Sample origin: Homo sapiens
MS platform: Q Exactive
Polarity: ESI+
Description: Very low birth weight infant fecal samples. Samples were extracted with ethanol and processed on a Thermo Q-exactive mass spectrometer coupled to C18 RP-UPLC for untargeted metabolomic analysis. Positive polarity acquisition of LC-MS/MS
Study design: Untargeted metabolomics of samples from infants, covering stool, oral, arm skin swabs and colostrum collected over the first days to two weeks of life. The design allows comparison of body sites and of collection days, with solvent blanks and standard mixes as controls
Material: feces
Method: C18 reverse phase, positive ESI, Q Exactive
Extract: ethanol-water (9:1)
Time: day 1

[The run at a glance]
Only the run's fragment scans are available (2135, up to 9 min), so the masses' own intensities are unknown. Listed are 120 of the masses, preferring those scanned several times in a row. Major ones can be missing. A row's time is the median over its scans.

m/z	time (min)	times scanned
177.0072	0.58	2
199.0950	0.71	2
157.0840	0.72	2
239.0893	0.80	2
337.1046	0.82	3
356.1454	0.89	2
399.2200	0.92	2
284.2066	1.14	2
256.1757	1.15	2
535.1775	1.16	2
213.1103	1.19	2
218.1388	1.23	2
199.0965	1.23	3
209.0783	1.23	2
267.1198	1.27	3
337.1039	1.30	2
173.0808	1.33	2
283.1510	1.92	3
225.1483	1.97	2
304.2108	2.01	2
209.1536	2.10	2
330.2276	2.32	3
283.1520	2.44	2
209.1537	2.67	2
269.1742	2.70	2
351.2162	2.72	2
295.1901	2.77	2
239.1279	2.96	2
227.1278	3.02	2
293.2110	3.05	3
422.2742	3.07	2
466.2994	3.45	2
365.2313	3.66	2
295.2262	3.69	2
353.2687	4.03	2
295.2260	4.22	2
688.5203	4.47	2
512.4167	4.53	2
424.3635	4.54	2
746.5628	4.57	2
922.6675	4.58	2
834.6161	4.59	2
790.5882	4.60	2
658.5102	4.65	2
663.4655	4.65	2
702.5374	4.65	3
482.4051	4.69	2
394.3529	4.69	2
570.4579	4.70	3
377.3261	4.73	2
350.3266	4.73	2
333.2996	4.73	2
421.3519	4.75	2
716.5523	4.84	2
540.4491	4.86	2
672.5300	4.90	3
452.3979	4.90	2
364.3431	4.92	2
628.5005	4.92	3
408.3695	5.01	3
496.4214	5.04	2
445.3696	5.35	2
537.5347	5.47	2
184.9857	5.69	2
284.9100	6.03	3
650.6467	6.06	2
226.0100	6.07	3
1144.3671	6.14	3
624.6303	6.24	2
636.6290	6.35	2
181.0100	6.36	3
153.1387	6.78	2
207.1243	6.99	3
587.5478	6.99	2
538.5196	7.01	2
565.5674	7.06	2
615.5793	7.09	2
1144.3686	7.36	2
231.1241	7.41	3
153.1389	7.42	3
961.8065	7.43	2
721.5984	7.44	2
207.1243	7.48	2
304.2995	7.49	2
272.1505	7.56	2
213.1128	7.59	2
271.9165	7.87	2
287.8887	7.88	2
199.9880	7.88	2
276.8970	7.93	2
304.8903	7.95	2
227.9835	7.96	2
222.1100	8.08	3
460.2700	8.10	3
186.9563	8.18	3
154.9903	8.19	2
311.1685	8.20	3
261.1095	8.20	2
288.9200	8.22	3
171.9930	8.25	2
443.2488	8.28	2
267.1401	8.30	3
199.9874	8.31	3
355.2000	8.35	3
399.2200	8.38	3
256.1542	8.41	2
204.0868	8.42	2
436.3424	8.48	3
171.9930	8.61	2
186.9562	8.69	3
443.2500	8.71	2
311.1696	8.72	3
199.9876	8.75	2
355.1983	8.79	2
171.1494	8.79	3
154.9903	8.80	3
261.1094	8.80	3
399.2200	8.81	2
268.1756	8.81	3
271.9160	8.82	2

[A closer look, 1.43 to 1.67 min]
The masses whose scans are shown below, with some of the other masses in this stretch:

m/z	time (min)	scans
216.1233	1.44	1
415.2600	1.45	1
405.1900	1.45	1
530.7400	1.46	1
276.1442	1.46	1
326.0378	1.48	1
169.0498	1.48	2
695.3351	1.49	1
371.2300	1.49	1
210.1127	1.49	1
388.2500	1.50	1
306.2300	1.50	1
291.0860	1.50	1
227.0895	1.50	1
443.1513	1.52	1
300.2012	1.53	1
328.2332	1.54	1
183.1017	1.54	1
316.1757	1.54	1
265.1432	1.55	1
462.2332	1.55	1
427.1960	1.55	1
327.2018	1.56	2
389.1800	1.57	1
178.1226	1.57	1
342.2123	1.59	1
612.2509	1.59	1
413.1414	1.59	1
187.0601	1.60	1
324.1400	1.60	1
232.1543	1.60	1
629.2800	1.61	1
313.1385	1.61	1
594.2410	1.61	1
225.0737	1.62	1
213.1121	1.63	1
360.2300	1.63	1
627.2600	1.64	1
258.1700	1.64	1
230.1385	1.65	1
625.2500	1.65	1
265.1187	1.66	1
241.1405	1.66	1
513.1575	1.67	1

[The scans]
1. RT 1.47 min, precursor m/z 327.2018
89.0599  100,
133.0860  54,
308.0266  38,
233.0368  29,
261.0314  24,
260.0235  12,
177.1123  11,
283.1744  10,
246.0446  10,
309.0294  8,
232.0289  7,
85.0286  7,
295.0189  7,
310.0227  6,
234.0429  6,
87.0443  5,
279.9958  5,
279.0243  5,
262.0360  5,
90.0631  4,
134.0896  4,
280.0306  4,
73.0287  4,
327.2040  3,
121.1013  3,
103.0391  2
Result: [M+H]+ of C14H30O8; best candidate, uncertain: heptaethylene glycol, OCCOCCOCCOCCOCCOCCOCCO. Confidence 0.56.
Candidates for C14H30O8 [M+H]+, with the chance of each: 0.56 heptaethylene glycol, OCCOCCOCCOCCOCCOCCOCCO; 0.44 not listed
Peak formulas, by exact mass: 327.2040 = C14H31O8+ precursor; 283.1744 = C12H27O7+; 177.1123 = C8H17O4+; 133.0860 = C6H13O3+; 89.0599 = C4H9O2+; 87.0443 = C4H7O2+; 85.0286 = C4H5O2+

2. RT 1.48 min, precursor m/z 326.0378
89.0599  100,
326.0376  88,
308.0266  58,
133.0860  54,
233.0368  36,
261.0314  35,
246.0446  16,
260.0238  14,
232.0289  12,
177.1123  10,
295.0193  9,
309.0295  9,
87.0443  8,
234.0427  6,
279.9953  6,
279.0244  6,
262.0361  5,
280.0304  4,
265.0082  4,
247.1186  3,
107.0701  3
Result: Ion formula C11H12N5O3S2+; adduct and structure open. Confidence 0.91.
Peak formulas, by exact mass: 326.0376 = C11H12N5O3S2+ precursor; 308.0266 = C11H10N5O2S2+; 279.9953 = C9H6N5O2S2+; 261.0314 = C10H7N5O2S+•; 260.0238 = C10H6N5O2S+; 246.0446 = C10H8N5OS+; 232.0289 = C9H6N5OS+; 87.0443 = C4H7O2+

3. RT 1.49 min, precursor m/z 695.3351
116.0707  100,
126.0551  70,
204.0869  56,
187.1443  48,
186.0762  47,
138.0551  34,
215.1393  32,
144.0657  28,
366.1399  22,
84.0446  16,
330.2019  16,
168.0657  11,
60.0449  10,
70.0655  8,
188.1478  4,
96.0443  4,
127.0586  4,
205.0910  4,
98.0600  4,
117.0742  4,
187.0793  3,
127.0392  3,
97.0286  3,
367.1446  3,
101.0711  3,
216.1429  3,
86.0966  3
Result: Tentative composition C29H51N4O15+. Confidence 0.75.
Peak formulas, by exact mass: 366.1399 = C14H24NO10+; 330.2019 = C15H28N3O5+; 215.1393 = C10H19N2O3+; 204.0869 = C8H14NO5+; 187.1443 = C9H19N2O2+; 186.0762 = C8H12NO4+; 168.0657 = C8H10NO3+; 144.0657 = C6H10NO3+; 138.0551 = C7H8NO2+; 126.0551 = C6H8NO2+; 116.0707 = C5H10NO2+; 96.0443 = C5H6NO+; 84.0446 = C4H6NO+; 70.0655 = C4H8N+; 60.0449 = C2H6NO+

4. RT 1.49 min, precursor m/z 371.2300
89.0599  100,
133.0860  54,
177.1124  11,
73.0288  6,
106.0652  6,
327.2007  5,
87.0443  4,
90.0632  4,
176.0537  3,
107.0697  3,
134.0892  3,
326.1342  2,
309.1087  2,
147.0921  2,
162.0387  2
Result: C16H34O9, seen as [M+H]+; assigned to Octaethylene glycol, OCCOCCOCCOCCOCCOCCOCCOCCO. Confidence 0.90.
Candidates for C16H34O9 [M+H]+, with the chance of each: 0.90 Octaethylene glycol, OCCOCCOCCOCCOCCOCCOCCOCCO; 0.10 not listed
Peak formulas, by exact mass: 327.2007 = C14H31O8+; 177.1124 = C8H17O4+ (piece *CCOCCOCCOCCO); 133.0860 = C6H13O3+ (piece *CCOCCOCCO); 89.0599 = C4H9O2+ (piece *CCOCCO); 87.0443 = C4H7O2+; 73.0288 = C3H5O2+

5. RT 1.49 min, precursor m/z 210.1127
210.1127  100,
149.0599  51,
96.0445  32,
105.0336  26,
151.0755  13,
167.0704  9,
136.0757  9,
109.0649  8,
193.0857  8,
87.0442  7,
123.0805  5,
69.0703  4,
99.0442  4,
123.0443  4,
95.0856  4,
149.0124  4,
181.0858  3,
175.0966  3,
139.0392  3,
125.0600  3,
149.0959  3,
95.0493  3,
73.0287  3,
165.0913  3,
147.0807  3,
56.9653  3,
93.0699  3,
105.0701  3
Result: Ion C11H16NO3+, likely [M+H]+ of C11H15NO3; structure open. Confidence 0.82.
Peak formulas, by exact mass: 210.1127 = C11H16NO3+ precursor; 193.0857 = C11H13O3+; 181.0858 = C10H13O3+; 167.0704 = C9H11O3+; 165.0913 = C10H13O2+; 151.0755 = C9H11O2+; 149.0959 = C10H13O+; 149.0599 = C9H9O2+; 147.0807 = C10H11O+; 139.0392 = C7H7O3+; 136.0757 = C8H10NO+; 125.0600 = C7H9O2+; 123.0805 = C8H11O+; 123.0443 = C7H7O2+; 109.0649 = C7H9O+; 105.0701 = C8H9+; 105.0336 = C7H5O+; 99.0442 = C5H7O2+; 96.0445 = C5H6NO+; 95.0856 = C7H11+; 95.0493 = C6H7O+; 93.0699 = C7H9+; 87.0442 = C4H7O2+; 73.0287 = C3H5O2+; 69.0703 = C5H9+

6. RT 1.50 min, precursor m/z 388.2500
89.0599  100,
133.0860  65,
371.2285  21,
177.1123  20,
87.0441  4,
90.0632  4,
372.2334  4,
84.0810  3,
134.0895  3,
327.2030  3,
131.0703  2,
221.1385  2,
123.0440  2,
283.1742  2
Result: Ranked ion formulas (unconfirmed): C20H38NO4S+ 0.10. Small ions: 89.0599 C4H9O2+. Commonly read as 89.0599 (polyethylene glycol unit), though other structures fit.

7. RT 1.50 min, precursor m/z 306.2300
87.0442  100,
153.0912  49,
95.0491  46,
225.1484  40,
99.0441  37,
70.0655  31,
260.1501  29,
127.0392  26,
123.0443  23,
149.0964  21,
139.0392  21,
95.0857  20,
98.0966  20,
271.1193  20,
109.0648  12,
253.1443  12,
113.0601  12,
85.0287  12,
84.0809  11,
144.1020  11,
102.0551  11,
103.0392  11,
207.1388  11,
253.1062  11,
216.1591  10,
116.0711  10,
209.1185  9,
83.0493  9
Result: Small ions: 103.0392 C4H7O3+, 102.0551 C4H8NO2+, 98.0966 C6H12N+, 95.0857 C7H11+, 87.0442 C4H7O2+, 85.0287 C4H5O2+, 84.0809 C5H10N+, 70.0655 C4H8N+. Commonly read as 70.0655 (proline immonium), though other structures fit.

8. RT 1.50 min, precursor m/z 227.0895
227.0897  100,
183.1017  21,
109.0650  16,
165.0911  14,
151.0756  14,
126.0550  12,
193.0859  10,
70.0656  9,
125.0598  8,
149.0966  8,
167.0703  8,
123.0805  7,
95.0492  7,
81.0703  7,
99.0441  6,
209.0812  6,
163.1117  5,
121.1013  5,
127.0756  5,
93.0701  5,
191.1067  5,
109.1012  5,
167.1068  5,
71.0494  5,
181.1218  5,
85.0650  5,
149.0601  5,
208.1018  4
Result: Small ions: 81.0703 C6H9+, 70.0656 C4H8N+. Commonly read as 70.0656 (proline immonium), though other structures fit.

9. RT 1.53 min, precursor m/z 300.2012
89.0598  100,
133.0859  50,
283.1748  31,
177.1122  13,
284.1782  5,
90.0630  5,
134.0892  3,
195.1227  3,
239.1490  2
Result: C12H26O7, seen as [M+NH4]+; assigned to Hexaethylene glycol, OCCOCCOCCOCCOCCOCCO. Confidence 0.94.
Candidates for C12H26O7 [M+NH4]+, with the chance of each: 0.94 Hexaethylene glycol, OCCOCCOCCOCCOCCOCCO; 0.06 not listed
Peak formulas, by exact mass: 283.1748 = C12H27O7+; 133.0859 = C6H13O3+ (piece *CCOCCOCCO); 89.0598 = C4H9O2+ (piece *CCOCCO)

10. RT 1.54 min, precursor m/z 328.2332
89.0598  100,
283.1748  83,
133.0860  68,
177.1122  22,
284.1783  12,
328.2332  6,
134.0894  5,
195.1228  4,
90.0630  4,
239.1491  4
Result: [M+NH4]+ of C14H30O7; best candidate, uncertain: CCOCCOCCOCCOCCOCCOCCO. Confidence 0.63.
Candidates for C14H30O7 [M+NH4]+, with the chance of each: 0.63 CCOCCOCCOCCOCCOCCOCCO; 0.37 not listed
Peak formulas, by exact mass: 328.2332 = C14H34NO7+ precursor; 283.1748 = C12H27O7+; 195.1228 = C8H19O5+; 177.1122 = C8H17O4+; 133.0860 = C6H13O3+; 89.0598 = C4H9O2+

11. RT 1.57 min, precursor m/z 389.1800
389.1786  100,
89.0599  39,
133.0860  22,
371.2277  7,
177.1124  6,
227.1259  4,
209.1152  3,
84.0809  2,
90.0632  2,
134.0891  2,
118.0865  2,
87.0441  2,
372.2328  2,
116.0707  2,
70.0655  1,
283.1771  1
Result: Small ions: 89.0599 C4H9O2+, 84.0809 C5H10N+. Commonly read as 89.0599 (polyethylene glycol unit), though other structures fit.

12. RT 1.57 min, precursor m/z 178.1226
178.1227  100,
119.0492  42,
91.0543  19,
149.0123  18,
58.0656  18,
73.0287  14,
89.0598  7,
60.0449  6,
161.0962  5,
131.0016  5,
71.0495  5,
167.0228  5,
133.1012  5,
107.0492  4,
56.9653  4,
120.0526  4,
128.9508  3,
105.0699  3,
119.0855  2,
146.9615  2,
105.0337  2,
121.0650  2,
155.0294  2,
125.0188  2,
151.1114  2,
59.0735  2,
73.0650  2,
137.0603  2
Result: Ion C11H16NO+, likely [M+H]+ of C11H15NO; structure open. A better scan would help confirm this. Confidence 0.85.
Peak formulas, by exact mass: 178.1227 = C11H16NO+ precursor; 161.0962 = C11H13O+; 151.1114 = C10H15O+; 133.1012 = C10H13+; 121.0650 = C8H9O+; 119.0855 = C9H11+; 119.0492 = C8H7O+; 107.0492 = C7H7O+; 105.0699 = C8H9+; 105.0337 = C7H5O+; 91.0543 = C7H7+; 71.0495 = C4H7O+; 60.0449 = C2H6NO+; 58.0656 = C3H8N+

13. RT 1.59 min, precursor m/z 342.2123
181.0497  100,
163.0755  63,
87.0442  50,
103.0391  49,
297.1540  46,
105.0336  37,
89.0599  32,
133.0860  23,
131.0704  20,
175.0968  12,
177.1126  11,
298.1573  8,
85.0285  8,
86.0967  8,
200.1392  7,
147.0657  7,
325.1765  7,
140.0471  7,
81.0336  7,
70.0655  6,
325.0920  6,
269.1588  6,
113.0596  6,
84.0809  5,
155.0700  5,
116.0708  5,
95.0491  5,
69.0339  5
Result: Ion C14H32NO8+, likely [M+NH4]+ of C14H28O8; structure open. Confidence 0.86.
Candidates for C14H28O8 [M+NH4]+, with the chance of each: 0.12 CCOC(=O)COCCOCCOCCOCCOCCO; 0.88 not listed
Peak formulas, by exact mass: 297.1540 = C12H25O8+; 269.1588 = C11H25O7+; 181.0497 = C9H9O4+; 177.1126 = C8H17O4+; 175.0968 = C8H15O4+; 163.0755 = C10H11O2+; 155.0700 = C8H11O3+; 147.0657 = C6H11O4+; 133.0860 = C6H13O3+; 131.0704 = C6H11O3+; 113.0596 = C6H9O2+; 105.0336 = C7H5O+; 103.0391 = C4H7O3+; 95.0491 = C6H7O+; 89.0599 = C4H9O2+; 87.0442 = C4H7O2+; 85.0285 = C4H5O2+; 81.0336 = C5H5O+; 69.0339 = C4H5O+

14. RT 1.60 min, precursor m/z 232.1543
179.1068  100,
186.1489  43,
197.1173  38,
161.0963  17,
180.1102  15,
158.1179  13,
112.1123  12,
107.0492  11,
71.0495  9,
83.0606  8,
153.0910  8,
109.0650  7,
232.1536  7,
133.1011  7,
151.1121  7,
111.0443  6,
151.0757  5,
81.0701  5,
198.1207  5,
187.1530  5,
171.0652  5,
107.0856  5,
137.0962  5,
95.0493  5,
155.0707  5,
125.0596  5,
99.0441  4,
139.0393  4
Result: Ion formula C11H22NO4+; adduct and structure open. Confidence 1.00.
Peak formulas, by exact mass: 232.1536 = C11H22NO4+ precursor; 197.1173 = C11H17O3+; 186.1489 = C10H20NO2+; 179.1068 = C11H15O2+; 161.0963 = C11H13O+; 158.1179 = C8H16NO2+; 155.0707 = C8H11O3+; 153.0910 = C9H13O2+; 151.1121 = C10H15O+; 151.0757 = C9H11O2+; 137.0962 = C9H13O+; 133.1011 = C10H13+; 125.0596 = C7H9O2+; 111.0443 = C6H7O2+; 109.0650 = C7H9O+; 107.0856 = C8H11+; 107.0492 = C7H7O+; 99.0441 = C5H7O2+; 95.0493 = C6H7O+; 81.0701 = C6H9+; 71.0495 = C4H7O+

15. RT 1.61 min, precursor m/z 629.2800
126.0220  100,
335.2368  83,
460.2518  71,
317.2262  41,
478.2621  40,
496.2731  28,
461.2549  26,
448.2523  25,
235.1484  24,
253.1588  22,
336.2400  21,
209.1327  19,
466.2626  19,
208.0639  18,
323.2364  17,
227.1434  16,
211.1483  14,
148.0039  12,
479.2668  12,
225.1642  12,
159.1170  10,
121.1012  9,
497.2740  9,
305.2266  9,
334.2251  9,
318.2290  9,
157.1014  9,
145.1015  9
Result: Tentative composition C26H49N2O11S2+. Confidence 0.51.
Peak formulas, by exact mass: 496.2731 = C22H42NO11+; 478.2621 = C22H40NO10+; 460.2518 = C22H38NO9+; 227.1434 = C16H19O+; 225.1642 = C17H21+; 211.1483 = C16H19+; 208.0639 = C7H14NO4S+; 159.1170 = C12H15+; 157.1014 = C12H13+; 145.1015 = C11H13+; 126.0220 = C2H8NO3S+; 121.1012 = C9H13+

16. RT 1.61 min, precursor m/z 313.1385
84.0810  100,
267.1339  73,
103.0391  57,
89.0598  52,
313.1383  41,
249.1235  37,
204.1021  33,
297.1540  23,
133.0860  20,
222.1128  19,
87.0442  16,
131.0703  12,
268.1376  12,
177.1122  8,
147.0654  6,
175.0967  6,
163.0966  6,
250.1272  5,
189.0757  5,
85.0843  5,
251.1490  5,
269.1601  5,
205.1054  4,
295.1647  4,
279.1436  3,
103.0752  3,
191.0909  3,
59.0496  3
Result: Tentative composition C14H21N2O6+. Confidence 0.70.
Peak formulas, by exact mass: 313.1383 = C14H21N2O6+ precursor; 267.1339 = C13H19N2O4+; 249.1235 = C13H17N2O3+; 222.1128 = C12H16NO3+; 204.1021 = C12H14NO2+; 189.0757 = C8H13O5+; 177.1122 = C8H17O4+; 175.0967 = C8H15O4+; 163.0966 = C7H15O4+; 147.0654 = C6H11O4+; 133.0860 = C6H13O3+; 131.0703 = C6H11O3+; 103.0391 = C4H7O3+; 89.0598 = C4H9O2+; 87.0442 = C4H7O2+; 84.0810 = C5H10N+

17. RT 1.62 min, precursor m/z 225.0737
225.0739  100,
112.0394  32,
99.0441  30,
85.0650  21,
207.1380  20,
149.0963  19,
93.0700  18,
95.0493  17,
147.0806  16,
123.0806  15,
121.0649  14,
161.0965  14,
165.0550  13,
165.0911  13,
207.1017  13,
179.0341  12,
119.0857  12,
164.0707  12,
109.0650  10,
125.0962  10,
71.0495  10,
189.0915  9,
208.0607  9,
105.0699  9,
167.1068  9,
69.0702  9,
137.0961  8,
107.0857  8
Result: Small ions: 93.0700 C7H9+, 71.0495 C4H7O+, 69.0702 C5H9+.

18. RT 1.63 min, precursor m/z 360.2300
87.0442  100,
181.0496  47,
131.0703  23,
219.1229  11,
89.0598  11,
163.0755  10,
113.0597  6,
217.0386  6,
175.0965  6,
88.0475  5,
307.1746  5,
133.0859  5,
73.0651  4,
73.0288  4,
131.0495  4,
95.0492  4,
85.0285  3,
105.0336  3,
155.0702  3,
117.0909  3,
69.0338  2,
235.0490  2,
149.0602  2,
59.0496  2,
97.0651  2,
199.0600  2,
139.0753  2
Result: Small ions: 89.0598 C4H9O2+, 87.0442 C4H7O2+.

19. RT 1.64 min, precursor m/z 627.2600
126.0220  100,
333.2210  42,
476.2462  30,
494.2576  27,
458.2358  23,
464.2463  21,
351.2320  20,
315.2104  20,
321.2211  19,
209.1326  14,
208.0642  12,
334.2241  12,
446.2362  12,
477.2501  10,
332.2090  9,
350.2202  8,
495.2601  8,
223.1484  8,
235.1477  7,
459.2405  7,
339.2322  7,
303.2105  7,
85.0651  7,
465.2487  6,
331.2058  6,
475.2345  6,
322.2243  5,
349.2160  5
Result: Ion C26H47N2O11S2+, likely [M+NH4]+ of C26H43NO11S2; structure open. Confidence 0.81.
Peak formulas, by exact mass: 494.2576 = C22H40NO11+; 476.2462 = C23H40O8S+•; 464.2463 = C25H38NO5S+; 208.0642 = C7H14NO4S+; 126.0220 = C2H8NO3S+; 85.0651 = C5H9O+

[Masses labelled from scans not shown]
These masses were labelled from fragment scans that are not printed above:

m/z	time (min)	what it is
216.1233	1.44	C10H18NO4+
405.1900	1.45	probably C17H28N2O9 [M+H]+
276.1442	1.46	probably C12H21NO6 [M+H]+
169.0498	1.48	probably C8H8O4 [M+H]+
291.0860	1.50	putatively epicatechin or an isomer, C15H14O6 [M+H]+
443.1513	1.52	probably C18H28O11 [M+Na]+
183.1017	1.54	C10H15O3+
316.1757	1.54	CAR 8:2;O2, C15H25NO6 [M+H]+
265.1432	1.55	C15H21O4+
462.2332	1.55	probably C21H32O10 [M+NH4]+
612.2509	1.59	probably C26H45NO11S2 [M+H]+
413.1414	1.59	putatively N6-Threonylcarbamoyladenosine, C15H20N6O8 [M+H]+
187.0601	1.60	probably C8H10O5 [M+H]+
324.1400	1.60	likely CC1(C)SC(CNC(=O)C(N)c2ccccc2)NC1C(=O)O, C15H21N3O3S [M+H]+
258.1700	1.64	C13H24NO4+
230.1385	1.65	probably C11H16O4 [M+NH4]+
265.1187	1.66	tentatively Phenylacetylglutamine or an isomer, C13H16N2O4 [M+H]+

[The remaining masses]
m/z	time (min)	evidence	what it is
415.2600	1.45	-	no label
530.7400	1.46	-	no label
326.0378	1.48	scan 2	C11H12N5O3S2+
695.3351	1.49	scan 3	tentatively C29H51N4O15+
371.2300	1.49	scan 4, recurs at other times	Octaethylene glycol, C16H34O9 [M+H]+, usually a lab contaminant (perhaps background, or a peak's tail)
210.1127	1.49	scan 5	probably C11H15NO3 [M+H]+
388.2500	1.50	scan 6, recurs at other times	no label (perhaps background, or a peak's tail)
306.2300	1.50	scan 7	no label
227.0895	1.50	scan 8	no label
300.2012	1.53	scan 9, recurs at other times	Hexaethylene glycol, C12H26O7 [M+NH4]+, usually a lab contaminant (perhaps background, or a peak's tail)
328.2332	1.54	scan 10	tentatively CCOCCOCCOCCOCCOCCOCCO, C14H30O7 [M+NH4]+, usually a lab contaminant
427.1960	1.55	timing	probably [M+H-H2O]+ of the molecule that gives 462.2332 (C21H32O10)
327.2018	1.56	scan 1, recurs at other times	tentatively heptaethylene glycol, C14H30O8 [M+H]+, usually a lab contaminant (perhaps background, or a peak's tail)
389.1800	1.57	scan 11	no label
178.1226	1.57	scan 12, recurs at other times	probably C11H15NO [M+H]+ (perhaps background, or a peak's tail)
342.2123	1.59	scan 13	probably C14H28O8 [M+NH4]+
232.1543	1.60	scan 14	C11H22NO4+
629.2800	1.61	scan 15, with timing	probably [M+NH4]+ of the molecule that gives 612.2509 (C26H45NO11S2)
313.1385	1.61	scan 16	tentatively C14H21N2O6+
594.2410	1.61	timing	probably [M+H-H2O]+ of the molecule that gives 612.2509 (C26H45NO11S2)
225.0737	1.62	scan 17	no label
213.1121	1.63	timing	probably [M+H]+ of the molecule that gives 230.1385 (C11H16O4)
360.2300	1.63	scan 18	no label
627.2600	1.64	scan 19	probably C26H43NO11S2 [M+NH4]+
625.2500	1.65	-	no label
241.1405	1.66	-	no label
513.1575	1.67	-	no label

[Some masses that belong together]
- At 1.55 min, 2 masses probably come from one molecule, C21H32O10: 462.2332 [M+NH4]+ and 427.1960 [M+H-H2O]+.
- At 1.59 min, 3 masses probably come from one molecule, C26H45NO11S2: 612.2509 [M+H]+, 629.2800 [M+NH4]+ and 594.2410 [M+H-H2O]+.
- At 1.65 min, 2 masses probably come from one molecule, C11H16O4: 230.1385 [M+NH4]+ and 213.1121 [M+H]+.